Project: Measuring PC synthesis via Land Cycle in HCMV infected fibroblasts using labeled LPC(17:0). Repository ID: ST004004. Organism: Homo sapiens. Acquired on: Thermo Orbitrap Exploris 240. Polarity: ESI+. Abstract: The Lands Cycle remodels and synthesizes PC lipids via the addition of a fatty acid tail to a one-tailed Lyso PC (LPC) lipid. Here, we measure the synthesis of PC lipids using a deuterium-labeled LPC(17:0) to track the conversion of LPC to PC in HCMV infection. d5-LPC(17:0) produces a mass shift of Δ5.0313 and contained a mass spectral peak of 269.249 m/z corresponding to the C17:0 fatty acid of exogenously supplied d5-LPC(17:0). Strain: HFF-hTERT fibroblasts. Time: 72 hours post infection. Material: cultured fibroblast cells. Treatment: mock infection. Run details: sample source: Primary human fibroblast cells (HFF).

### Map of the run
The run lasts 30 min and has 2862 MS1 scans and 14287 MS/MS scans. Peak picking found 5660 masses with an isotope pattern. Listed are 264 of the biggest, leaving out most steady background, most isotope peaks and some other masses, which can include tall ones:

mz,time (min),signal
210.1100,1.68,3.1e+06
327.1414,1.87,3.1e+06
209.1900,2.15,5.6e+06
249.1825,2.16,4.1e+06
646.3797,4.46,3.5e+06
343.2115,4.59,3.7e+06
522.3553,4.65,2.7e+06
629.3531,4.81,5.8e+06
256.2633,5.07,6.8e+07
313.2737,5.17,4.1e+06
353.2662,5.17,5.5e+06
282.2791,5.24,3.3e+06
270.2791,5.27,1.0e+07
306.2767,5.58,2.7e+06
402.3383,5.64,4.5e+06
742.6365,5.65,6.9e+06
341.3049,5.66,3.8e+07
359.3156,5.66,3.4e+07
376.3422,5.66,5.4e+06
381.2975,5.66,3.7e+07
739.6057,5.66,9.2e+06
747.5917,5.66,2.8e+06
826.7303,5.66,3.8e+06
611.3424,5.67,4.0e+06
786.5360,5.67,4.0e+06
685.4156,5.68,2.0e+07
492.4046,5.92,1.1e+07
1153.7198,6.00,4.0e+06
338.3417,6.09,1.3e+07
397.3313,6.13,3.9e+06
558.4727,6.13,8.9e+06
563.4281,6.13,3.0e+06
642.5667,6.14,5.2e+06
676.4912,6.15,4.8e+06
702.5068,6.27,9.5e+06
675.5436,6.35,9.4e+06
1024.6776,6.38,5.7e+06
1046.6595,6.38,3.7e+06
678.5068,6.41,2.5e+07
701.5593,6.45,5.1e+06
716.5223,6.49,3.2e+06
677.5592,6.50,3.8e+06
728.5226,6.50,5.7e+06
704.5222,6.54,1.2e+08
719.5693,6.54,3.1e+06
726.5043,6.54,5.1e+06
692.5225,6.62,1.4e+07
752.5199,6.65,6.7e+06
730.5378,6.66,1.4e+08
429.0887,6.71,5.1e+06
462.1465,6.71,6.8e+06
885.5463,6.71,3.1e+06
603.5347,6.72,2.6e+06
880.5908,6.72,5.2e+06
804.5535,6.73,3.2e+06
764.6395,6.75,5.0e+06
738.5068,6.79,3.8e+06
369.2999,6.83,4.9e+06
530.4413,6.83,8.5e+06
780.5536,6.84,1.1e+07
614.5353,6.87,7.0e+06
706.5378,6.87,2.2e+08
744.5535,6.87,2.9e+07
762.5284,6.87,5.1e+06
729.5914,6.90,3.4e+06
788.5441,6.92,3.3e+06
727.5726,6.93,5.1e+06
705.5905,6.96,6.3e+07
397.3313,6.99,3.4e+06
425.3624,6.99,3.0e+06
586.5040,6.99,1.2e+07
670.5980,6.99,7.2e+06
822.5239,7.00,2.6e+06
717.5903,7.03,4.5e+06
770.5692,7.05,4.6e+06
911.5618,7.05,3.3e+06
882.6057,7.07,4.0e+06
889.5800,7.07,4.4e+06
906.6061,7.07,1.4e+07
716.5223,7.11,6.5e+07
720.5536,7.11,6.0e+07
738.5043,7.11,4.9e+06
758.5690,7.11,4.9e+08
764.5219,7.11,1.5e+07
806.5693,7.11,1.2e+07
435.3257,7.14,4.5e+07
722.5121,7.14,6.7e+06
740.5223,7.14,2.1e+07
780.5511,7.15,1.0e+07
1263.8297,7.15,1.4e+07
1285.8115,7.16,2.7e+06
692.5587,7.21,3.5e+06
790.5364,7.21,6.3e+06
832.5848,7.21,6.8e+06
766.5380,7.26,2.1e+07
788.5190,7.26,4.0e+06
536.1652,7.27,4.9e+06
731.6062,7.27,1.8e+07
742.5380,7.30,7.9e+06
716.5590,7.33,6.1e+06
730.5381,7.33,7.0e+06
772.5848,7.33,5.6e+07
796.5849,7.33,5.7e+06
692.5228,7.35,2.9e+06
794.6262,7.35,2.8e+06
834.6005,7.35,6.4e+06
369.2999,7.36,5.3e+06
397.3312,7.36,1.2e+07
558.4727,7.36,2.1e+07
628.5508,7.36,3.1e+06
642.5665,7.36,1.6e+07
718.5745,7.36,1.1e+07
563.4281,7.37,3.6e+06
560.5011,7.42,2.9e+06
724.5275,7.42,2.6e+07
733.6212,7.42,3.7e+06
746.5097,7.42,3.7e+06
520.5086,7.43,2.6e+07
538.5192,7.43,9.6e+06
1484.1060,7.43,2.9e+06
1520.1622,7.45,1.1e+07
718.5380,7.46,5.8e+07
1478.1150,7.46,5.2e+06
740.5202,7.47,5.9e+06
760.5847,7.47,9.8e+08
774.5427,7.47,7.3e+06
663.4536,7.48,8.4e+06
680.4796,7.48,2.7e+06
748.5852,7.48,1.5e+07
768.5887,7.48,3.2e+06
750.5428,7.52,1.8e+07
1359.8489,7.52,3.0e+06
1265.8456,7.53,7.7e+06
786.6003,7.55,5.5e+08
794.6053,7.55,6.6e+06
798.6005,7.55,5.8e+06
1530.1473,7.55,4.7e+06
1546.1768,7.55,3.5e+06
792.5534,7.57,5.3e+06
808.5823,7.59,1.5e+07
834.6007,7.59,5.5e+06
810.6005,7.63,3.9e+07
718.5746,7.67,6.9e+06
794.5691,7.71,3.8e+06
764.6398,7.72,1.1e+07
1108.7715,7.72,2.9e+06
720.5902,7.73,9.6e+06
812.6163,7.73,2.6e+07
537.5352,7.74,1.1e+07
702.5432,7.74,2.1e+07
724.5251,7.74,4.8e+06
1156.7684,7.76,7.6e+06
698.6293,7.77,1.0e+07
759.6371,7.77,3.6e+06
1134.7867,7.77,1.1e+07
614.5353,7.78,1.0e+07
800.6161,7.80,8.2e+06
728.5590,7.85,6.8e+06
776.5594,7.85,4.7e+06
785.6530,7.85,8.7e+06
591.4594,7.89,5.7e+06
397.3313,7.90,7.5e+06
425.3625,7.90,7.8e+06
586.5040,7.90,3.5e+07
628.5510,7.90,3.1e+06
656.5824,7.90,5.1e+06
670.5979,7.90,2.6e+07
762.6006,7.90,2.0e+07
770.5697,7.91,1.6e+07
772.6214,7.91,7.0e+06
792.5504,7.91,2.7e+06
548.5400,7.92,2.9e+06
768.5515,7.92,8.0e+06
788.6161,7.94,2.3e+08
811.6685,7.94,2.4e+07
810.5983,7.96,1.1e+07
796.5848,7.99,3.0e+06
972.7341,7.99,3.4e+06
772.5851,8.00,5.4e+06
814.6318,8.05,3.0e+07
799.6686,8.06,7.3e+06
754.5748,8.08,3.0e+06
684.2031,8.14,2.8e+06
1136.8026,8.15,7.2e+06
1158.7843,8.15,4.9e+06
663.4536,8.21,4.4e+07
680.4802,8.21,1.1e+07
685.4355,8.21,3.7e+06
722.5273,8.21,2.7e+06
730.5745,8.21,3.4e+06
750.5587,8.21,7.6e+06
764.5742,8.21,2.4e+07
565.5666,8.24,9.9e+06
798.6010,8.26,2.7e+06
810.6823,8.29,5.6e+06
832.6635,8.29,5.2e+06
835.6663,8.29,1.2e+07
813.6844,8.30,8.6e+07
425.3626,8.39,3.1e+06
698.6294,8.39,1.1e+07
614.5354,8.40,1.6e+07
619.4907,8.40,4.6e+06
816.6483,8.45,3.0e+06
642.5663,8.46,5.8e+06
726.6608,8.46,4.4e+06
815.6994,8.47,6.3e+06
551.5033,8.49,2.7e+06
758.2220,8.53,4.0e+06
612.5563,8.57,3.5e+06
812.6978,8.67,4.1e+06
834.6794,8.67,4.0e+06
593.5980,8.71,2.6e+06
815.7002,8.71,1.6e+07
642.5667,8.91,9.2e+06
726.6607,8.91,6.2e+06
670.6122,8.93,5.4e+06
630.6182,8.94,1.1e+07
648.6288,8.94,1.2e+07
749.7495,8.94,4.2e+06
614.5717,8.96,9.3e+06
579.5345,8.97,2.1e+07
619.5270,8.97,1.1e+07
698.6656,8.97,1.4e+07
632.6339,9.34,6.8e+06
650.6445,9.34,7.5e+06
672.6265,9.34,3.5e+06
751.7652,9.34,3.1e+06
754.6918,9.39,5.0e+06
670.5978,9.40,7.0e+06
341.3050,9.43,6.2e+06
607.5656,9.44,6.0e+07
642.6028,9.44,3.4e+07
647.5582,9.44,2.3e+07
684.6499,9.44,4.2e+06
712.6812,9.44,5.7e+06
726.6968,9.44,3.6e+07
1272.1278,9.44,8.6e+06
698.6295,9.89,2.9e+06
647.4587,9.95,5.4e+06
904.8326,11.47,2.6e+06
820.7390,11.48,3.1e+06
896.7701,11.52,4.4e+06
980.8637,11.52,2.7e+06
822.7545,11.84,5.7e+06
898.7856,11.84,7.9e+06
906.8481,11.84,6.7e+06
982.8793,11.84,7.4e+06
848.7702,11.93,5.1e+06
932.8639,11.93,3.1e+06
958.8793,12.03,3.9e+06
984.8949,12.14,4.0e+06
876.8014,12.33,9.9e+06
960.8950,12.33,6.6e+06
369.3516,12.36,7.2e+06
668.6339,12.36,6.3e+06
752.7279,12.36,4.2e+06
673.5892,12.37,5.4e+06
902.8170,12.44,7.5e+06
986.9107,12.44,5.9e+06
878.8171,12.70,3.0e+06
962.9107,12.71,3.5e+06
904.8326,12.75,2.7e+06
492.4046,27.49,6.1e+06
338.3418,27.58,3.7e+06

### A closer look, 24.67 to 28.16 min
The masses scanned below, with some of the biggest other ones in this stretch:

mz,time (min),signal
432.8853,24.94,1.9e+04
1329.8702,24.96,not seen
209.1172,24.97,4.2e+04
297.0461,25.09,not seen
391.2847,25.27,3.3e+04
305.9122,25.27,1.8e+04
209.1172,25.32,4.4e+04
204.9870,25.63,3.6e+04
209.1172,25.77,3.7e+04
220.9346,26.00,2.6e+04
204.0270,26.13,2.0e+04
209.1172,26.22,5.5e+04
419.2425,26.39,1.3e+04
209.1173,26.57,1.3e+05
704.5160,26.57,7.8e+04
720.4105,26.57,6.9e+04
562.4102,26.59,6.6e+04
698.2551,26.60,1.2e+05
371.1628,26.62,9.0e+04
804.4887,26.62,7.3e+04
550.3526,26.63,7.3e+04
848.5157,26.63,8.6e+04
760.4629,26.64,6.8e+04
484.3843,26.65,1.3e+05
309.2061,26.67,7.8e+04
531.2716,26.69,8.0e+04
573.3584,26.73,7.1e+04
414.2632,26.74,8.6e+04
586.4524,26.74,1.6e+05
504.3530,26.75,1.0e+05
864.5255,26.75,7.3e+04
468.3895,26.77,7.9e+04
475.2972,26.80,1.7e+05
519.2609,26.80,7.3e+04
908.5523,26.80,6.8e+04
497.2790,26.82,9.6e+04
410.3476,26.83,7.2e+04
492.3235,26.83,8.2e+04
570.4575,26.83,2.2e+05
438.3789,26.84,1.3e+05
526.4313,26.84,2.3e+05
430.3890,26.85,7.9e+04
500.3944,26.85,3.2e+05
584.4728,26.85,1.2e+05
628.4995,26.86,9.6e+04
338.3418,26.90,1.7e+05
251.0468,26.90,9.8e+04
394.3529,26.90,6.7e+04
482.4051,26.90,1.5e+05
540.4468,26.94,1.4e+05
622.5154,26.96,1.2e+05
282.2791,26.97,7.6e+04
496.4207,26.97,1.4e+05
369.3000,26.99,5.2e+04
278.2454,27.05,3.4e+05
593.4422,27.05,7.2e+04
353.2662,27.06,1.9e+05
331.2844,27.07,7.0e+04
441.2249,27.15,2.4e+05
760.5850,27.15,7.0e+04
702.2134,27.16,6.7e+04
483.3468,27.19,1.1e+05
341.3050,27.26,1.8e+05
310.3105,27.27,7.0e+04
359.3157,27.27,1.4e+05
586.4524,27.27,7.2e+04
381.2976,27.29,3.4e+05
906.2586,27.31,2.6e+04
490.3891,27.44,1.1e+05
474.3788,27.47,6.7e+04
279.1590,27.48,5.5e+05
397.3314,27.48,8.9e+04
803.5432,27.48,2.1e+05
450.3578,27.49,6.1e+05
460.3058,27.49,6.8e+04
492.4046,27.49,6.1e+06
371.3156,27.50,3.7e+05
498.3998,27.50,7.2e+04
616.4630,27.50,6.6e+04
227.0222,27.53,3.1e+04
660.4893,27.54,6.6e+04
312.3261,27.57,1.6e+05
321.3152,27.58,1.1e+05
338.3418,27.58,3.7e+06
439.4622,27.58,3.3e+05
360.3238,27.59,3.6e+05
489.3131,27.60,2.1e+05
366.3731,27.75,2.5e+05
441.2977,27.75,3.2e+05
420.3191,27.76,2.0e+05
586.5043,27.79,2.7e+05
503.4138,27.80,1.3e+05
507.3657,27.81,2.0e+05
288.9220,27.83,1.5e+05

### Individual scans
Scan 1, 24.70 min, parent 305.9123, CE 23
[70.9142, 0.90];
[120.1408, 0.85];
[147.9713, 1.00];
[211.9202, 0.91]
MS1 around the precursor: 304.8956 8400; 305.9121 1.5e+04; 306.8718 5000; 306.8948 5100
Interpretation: Reads as inorganic or metal-containing ion. Estimated probability 0.65.

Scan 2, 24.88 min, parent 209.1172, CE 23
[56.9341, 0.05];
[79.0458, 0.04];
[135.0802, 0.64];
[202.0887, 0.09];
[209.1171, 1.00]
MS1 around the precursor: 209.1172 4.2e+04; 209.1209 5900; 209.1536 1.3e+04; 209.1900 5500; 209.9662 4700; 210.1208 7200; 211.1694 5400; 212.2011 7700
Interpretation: Ion formula C12H17O3+; adduct and structure open. Estimated probability 0.98.

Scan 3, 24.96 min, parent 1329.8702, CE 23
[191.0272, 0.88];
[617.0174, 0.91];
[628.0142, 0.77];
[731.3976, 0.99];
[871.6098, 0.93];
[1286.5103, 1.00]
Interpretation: Ion formula probably C65H118N12NaO15+. Another ion of the same compound would help confirm this. Some main peaks are unassigned, so the spectrum may be mixed.

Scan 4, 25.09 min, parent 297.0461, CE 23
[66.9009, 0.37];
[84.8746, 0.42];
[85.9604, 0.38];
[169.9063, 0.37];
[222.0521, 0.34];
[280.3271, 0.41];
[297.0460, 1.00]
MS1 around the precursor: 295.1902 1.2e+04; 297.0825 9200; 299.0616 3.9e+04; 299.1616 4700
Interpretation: Reads as inorganic or metal-containing ion. Estimated probability 0.65.

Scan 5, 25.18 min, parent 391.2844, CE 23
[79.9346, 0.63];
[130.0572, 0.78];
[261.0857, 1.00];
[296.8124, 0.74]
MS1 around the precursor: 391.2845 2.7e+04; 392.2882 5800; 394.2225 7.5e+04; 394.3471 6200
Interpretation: Ion formula probably C24H39O4+. Some main peaks are unassigned, so the spectrum may be mixed.

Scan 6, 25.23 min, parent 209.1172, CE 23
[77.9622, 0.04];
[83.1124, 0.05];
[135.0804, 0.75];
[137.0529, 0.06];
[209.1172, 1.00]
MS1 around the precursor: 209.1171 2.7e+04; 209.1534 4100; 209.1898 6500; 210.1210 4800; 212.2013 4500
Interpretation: Ion formula C12H17O3+; adduct and structure open. Estimated probability 0.98.

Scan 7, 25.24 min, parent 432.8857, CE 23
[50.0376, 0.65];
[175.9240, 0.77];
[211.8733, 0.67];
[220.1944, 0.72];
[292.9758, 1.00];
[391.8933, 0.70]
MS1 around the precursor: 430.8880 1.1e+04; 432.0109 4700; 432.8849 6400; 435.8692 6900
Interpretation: Reads as inorganic or metal-containing ion. Estimated probability 0.65.

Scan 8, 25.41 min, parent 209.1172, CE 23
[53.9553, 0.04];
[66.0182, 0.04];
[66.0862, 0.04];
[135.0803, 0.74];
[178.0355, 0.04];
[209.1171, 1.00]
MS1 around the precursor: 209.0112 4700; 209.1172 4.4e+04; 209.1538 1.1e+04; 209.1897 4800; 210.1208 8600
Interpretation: Ion formula C12H17O3+; adduct and structure open. Estimated probability 0.98.

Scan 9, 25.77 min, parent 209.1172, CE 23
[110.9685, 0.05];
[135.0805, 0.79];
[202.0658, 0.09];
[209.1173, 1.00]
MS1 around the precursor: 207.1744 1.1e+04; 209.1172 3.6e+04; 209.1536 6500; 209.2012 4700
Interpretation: Ion formula C12H17O3+; adduct and structure open. Estimated probability 0.98.

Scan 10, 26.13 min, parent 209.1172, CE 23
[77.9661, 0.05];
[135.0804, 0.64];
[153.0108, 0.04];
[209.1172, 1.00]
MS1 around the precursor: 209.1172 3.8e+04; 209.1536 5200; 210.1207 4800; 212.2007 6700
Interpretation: Ion formula C12H17O3+; adduct and structure open. Estimated probability 0.98.

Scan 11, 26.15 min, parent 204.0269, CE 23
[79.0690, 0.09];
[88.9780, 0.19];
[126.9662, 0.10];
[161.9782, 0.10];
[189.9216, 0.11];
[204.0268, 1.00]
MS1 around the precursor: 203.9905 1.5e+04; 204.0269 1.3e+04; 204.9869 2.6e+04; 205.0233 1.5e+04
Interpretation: Reads as inorganic or metal-containing ion. Estimated probability 0.65. The spectrum may be mixed.

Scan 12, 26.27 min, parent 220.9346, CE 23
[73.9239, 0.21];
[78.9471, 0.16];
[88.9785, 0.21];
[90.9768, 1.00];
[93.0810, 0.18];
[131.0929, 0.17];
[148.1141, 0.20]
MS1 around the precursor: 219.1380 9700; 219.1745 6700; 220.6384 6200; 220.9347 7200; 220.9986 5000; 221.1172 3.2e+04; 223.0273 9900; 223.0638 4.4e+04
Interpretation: Reads as inorganic or metal-containing ion. Estimated probability 0.65. The spectrum may be mixed.

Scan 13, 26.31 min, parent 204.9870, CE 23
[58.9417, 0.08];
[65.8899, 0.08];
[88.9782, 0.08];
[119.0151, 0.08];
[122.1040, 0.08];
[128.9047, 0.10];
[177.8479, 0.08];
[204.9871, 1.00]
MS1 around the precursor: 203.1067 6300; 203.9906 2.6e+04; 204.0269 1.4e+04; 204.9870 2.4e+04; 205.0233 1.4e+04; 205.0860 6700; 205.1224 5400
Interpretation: Reads as inorganic or metal-containing ion. Estimated probability 0.65. The spectrum may be mixed.

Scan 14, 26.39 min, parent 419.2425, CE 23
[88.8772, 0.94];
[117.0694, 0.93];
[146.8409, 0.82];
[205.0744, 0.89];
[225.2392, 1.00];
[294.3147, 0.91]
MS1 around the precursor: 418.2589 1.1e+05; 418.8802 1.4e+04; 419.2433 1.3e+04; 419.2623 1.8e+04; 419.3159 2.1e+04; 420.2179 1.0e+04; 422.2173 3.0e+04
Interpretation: Ion formula probably C24H35O6+. Another ion of the same compound would help confirm this. Some main peaks are unassigned, so the spectrum may be mixed. The spectrum may be mixed.

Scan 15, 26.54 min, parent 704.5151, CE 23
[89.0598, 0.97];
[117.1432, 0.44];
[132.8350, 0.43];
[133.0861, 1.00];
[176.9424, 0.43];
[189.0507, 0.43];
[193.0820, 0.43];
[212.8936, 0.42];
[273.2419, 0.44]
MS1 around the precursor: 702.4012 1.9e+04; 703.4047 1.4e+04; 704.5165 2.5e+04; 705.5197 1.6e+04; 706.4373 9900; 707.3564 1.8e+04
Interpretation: Ion formula probably C34H74NO13+. Some main peaks are unassigned, so the spectrum may be mixed.

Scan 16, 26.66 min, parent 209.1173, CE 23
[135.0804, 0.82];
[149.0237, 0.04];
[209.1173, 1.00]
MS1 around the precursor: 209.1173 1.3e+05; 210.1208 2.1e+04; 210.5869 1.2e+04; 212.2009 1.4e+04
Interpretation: Ion formula C12H17O3+; adduct and structure open. Estimated probability 0.95.

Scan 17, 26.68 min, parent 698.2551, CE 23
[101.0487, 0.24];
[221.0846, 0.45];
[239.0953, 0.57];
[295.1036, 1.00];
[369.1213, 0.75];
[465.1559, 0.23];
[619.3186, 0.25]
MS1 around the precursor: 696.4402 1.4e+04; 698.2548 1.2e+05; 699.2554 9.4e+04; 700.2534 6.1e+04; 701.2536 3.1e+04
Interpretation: No formula scored well. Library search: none.

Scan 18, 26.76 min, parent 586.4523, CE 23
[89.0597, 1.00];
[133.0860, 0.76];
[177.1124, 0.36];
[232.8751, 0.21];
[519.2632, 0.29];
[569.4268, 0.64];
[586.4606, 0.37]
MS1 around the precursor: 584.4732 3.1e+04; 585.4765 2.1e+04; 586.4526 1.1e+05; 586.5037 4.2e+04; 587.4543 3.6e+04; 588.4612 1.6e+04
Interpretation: C29H64NO10+; most likely C29H60O10 as [M+NH4]+. No structure assigned. Estimated probability 0.95.
Structure candidates for C29H60O10 [M+NH4]+, most likely first:
  CCCCCCCCCCCOCCOCCOCCOCCOCCOCCOCCOCCOCCO 0.45
  not listed 0.55

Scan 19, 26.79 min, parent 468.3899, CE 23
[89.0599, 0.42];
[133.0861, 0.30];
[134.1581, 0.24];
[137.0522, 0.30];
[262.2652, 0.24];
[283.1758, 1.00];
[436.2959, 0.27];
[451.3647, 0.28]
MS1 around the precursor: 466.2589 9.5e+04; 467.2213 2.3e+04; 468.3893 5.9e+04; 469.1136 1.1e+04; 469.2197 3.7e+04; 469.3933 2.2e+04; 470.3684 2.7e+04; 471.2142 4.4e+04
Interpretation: C24H54NO7+; most likely C24H50O7 as [M+NH4]+. No structure assigned. Estimated probability 0.92. Class: Organooxygen compounds.
Structure candidates for C24H50O7 [M+NH4]+, most likely first:
  Hexaethylene glycol monododecyl ether, CCCCCCCCCCCCOCCOCCOCCOCCOCCOCCO 0.26
  CCCCCCCCCCC(C)OCCOCCOCCOCCOCCOCCO (in silico) 0.04
  CCCCCCCC(CCCC)OCCOCCOCCOCCOCCOCCO 0.03
  not listed 0.67

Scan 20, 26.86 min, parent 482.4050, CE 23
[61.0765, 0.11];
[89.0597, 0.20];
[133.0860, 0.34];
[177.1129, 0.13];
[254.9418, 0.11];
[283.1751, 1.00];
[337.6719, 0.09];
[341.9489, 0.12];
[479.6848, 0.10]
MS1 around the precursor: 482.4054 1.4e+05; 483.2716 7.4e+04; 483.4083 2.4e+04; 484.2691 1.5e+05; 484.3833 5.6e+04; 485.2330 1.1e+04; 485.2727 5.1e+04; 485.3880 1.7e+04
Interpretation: C25H56NO7+; most likely C25H52O7 as [M+NH4]+. No structure assigned. Estimated probability 0.95.
Structure candidates for C25H52O7 [M+NH4]+, most likely first:
  CCCCCCCCCCCCCOCCOCCOCCOCCOCCOCCO 0.50
  not listed 0.50

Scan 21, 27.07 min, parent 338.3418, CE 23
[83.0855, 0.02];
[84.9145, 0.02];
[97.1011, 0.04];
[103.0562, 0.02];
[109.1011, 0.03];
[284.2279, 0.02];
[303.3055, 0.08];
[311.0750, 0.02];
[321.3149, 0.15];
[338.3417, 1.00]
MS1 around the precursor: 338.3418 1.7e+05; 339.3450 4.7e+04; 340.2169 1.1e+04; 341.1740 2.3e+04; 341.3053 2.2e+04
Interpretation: Ion formula C22H44NO+; adduct and structure open. Estimated probability 1.00.

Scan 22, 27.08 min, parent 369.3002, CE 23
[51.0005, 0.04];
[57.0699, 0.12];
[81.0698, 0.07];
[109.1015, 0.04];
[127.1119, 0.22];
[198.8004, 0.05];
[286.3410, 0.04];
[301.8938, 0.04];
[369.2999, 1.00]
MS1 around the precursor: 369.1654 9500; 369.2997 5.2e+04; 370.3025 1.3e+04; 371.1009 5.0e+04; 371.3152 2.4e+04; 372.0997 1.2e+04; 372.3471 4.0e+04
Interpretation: Fragments: 127.1119 C8H15O+, 57.0699 C4H9+. Ion formula C22H41O4+; adduct and structure open. Estimated probability 0.98.

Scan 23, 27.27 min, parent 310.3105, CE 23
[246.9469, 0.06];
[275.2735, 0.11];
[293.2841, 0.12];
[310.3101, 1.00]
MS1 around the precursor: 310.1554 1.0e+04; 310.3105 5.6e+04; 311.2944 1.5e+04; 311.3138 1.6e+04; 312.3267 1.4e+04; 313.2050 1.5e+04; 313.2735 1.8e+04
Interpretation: Ion formula C20H40NO+; adduct and structure open. Estimated probability 0.98.

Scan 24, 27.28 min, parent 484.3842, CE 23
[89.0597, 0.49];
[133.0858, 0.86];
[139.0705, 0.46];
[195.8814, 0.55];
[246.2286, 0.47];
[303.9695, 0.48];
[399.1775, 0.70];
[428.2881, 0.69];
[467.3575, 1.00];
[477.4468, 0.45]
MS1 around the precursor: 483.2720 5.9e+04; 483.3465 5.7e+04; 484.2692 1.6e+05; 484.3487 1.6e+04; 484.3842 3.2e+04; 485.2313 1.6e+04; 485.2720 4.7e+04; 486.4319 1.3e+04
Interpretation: Neutral losses: NH3 to 467.3575. Ion formula probably C24H54NO8+. The call may need more than this one scan. The spectrum may be mixed.

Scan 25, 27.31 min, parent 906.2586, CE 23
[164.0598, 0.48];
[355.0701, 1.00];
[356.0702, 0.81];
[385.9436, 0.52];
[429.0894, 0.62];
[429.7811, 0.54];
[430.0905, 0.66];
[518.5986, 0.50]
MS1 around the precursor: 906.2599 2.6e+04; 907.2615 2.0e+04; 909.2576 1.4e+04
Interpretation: Reads as siloxane background ion. This scan alone may not settle the call. Estimated probability 0.93.

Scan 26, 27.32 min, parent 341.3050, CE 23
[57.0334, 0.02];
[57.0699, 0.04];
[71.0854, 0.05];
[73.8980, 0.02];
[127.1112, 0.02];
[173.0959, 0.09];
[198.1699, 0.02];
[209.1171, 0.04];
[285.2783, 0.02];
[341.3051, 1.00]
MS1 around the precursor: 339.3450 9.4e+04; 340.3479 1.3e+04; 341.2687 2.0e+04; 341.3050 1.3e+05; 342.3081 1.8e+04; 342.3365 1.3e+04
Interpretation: Fragments: 71.0854 C5H11+, 57.0699 C4H9+. Ion formula C21H41O3+; adduct and structure open.

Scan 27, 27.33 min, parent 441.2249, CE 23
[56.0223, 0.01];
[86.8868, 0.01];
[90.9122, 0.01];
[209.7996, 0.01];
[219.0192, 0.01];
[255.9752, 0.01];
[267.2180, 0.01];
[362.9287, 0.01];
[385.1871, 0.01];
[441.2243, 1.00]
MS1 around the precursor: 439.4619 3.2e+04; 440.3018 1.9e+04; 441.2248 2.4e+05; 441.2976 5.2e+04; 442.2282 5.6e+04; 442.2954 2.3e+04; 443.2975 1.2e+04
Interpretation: Ion formula probably C24H34NaO6+. Another ion of the same compound would help confirm this.

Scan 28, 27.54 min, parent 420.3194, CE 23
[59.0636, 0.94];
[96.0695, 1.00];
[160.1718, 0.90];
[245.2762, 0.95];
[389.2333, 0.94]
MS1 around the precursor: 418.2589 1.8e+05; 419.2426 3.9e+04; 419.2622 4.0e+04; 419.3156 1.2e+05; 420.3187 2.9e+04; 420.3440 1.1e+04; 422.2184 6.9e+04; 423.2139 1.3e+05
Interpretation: Ion formula probably C26H43O4+. The selected precursor is its M+1 isotope peak.

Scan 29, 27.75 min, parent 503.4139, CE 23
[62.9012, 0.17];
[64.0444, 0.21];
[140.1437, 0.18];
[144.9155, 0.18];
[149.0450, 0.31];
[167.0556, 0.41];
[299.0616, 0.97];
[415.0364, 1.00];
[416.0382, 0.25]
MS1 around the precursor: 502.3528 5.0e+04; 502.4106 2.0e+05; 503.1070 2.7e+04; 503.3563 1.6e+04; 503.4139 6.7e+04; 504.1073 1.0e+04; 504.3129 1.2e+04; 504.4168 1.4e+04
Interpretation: Reads as siloxane background ion. Estimated probability 0.95.

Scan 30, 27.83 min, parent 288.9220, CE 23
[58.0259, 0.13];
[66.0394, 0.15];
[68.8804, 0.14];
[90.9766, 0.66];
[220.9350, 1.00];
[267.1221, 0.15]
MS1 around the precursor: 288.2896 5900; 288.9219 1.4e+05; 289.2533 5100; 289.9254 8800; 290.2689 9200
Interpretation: Reads as inorganic or metal-containing ion. Estimated probability 0.65.

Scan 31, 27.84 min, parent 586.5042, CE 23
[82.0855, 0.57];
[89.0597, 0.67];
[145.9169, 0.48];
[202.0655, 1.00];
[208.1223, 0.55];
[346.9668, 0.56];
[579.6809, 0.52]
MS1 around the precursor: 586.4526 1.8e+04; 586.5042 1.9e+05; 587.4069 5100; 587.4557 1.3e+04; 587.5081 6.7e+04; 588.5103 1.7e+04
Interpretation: Ion formula probably C34H68NO6+.

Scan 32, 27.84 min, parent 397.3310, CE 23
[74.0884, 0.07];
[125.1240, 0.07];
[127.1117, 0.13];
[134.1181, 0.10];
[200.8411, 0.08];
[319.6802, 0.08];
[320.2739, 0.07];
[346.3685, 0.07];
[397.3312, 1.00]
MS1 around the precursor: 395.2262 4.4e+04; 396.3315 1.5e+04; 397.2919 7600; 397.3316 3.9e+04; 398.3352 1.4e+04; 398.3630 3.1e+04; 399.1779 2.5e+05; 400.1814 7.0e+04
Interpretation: Ion formula probably C24H45O4+. This scan alone may not settle the call.

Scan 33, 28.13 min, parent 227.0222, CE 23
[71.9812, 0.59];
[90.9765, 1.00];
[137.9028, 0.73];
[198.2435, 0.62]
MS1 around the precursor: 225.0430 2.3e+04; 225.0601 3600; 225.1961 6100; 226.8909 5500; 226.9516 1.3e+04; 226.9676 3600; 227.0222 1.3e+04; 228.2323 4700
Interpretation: Reads as inorganic or metal-containing ion. Estimated probability 0.65. The spectrum may be mixed.

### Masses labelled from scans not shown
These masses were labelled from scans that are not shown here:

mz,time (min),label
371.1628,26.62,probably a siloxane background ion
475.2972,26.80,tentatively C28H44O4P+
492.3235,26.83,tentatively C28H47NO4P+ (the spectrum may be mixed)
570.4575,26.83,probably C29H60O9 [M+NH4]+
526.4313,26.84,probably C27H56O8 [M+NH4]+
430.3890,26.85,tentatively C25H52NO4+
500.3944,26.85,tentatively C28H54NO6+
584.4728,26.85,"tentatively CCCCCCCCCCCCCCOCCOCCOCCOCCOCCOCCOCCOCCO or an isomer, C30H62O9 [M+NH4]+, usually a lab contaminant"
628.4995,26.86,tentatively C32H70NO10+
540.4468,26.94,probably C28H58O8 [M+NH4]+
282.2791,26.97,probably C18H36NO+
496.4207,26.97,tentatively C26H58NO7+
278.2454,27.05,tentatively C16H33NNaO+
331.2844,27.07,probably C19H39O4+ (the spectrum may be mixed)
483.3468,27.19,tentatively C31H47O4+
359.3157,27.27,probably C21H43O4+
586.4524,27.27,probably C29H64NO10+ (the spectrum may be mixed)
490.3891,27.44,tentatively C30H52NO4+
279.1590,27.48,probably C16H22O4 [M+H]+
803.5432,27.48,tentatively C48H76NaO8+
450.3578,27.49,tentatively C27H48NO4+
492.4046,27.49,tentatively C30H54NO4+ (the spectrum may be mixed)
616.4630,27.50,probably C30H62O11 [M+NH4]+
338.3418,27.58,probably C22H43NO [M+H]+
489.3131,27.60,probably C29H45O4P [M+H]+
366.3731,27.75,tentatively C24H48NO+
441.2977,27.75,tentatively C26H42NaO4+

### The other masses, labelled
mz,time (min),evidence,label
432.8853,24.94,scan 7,probably an inorganic or metal-containing ion
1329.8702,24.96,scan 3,"tentatively C65H118N12NaO15+ (the spectrum may be mixed) (not in the survey scan, so doubtful)"
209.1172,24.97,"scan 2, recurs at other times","C12H17O3+ (perhaps background, or a peak's tail)"
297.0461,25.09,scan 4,"probably an inorganic or metal-containing ion (not in the survey scan, so doubtful)"
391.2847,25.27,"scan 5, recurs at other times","tentatively C24H39O4+ (the spectrum may be mixed) (perhaps background, or a peak's tail)"
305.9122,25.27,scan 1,probably an inorganic or metal-containing ion
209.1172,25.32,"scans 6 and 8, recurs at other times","C12H17O3+ (perhaps background, or a peak's tail)"
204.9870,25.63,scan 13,probably an inorganic or metal-containing ion
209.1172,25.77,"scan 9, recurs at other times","C12H17O3+ (perhaps background, or a peak's tail)"
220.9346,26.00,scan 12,probably an inorganic or metal-containing ion
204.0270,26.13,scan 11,probably an inorganic or metal-containing ion
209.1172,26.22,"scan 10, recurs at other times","C12H17O3+ (perhaps background, or a peak's tail)"
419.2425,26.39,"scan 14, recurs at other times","tentatively C24H35O6+ (the spectrum may be mixed) (perhaps background, or a peak's tail)"
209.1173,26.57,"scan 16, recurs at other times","C12H17O3+ (perhaps background, or a peak's tail)"
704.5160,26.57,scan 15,tentatively C34H74NO13+ (the spectrum may be mixed)
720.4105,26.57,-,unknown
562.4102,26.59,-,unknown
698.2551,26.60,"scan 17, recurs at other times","unknown (perhaps background, or a peak's tail)"
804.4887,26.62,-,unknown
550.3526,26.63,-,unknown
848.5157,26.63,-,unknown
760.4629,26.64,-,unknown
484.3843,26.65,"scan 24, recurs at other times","tentatively C24H54NO8+ (the spectrum may be mixed) (perhaps background, or a peak's tail)"
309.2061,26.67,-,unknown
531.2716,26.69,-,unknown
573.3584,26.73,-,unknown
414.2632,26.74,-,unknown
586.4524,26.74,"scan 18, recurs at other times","probably C29H60O10 [M+NH4]+ (perhaps background, or a peak's tail)"
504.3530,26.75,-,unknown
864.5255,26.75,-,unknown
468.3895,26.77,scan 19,probably C24H50O7 [M+NH4]+
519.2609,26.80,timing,probably [M+2Na-H]+ of the molecule that gives 475.2972 (tentatively C28H43O4P)
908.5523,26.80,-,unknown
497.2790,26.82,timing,probably [M+Na]+ of the molecule that gives 475.2972 (tentatively C28H43O4P)
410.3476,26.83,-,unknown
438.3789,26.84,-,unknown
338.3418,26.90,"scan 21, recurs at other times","C22H44NO+ (perhaps background, or a peak's tail)"
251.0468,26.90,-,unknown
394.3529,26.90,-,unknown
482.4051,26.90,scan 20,probably C25H52O7 [M+NH4]+
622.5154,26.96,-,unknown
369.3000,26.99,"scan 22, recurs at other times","C22H41O4+ (perhaps background, or a peak's tail)"
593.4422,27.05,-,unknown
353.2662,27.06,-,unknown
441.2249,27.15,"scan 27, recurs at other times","tentatively C24H34NaO6+ (perhaps background, or a peak's tail)"
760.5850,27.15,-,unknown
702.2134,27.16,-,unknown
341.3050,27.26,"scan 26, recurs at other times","probably C21H41O3+ (perhaps background, or a peak's tail)"
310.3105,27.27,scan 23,C20H40NO+
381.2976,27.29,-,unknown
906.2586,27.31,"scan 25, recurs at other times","probably a siloxane background ion (perhaps background, or a peak's tail)"
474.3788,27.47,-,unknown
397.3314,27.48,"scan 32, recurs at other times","tentatively C24H45O4+ (perhaps background, or a peak's tail)"
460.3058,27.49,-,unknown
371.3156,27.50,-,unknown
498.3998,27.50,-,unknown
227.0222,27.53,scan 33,probably an inorganic or metal-containing ion
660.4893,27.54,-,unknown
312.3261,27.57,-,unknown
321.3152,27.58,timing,probably [M+H-NH3]+ of the molecule that gives 338.3418 (C22H43NO)
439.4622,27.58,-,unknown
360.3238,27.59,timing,probably [M+Na]+ of the molecule that gives 338.3418 (C22H43NO)
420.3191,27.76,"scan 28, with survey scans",probably an isotope peak of 419.3157
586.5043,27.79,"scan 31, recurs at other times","tentatively C34H68NO6+ (perhaps background, or a peak's tail)"
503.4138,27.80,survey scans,probably an isotope peak of 502.4104
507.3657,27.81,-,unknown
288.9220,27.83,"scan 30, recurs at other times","probably an inorganic or metal-containing ion (perhaps background, or a peak's tail)"

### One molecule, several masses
- At 26.80 min, 3 masses probably come from one molecule, C28H43O4P: 475.2972 [M+H]+, 497.2790 [M+Na]+ and 519.2609 [M+2Na-H]+.
- At 27.58 min, 3 masses probably come from one molecule, C22H43NO: 338.3418 [M+H]+, 360.3238 [M+Na]+ and 321.3152 [M+H-NH3]+.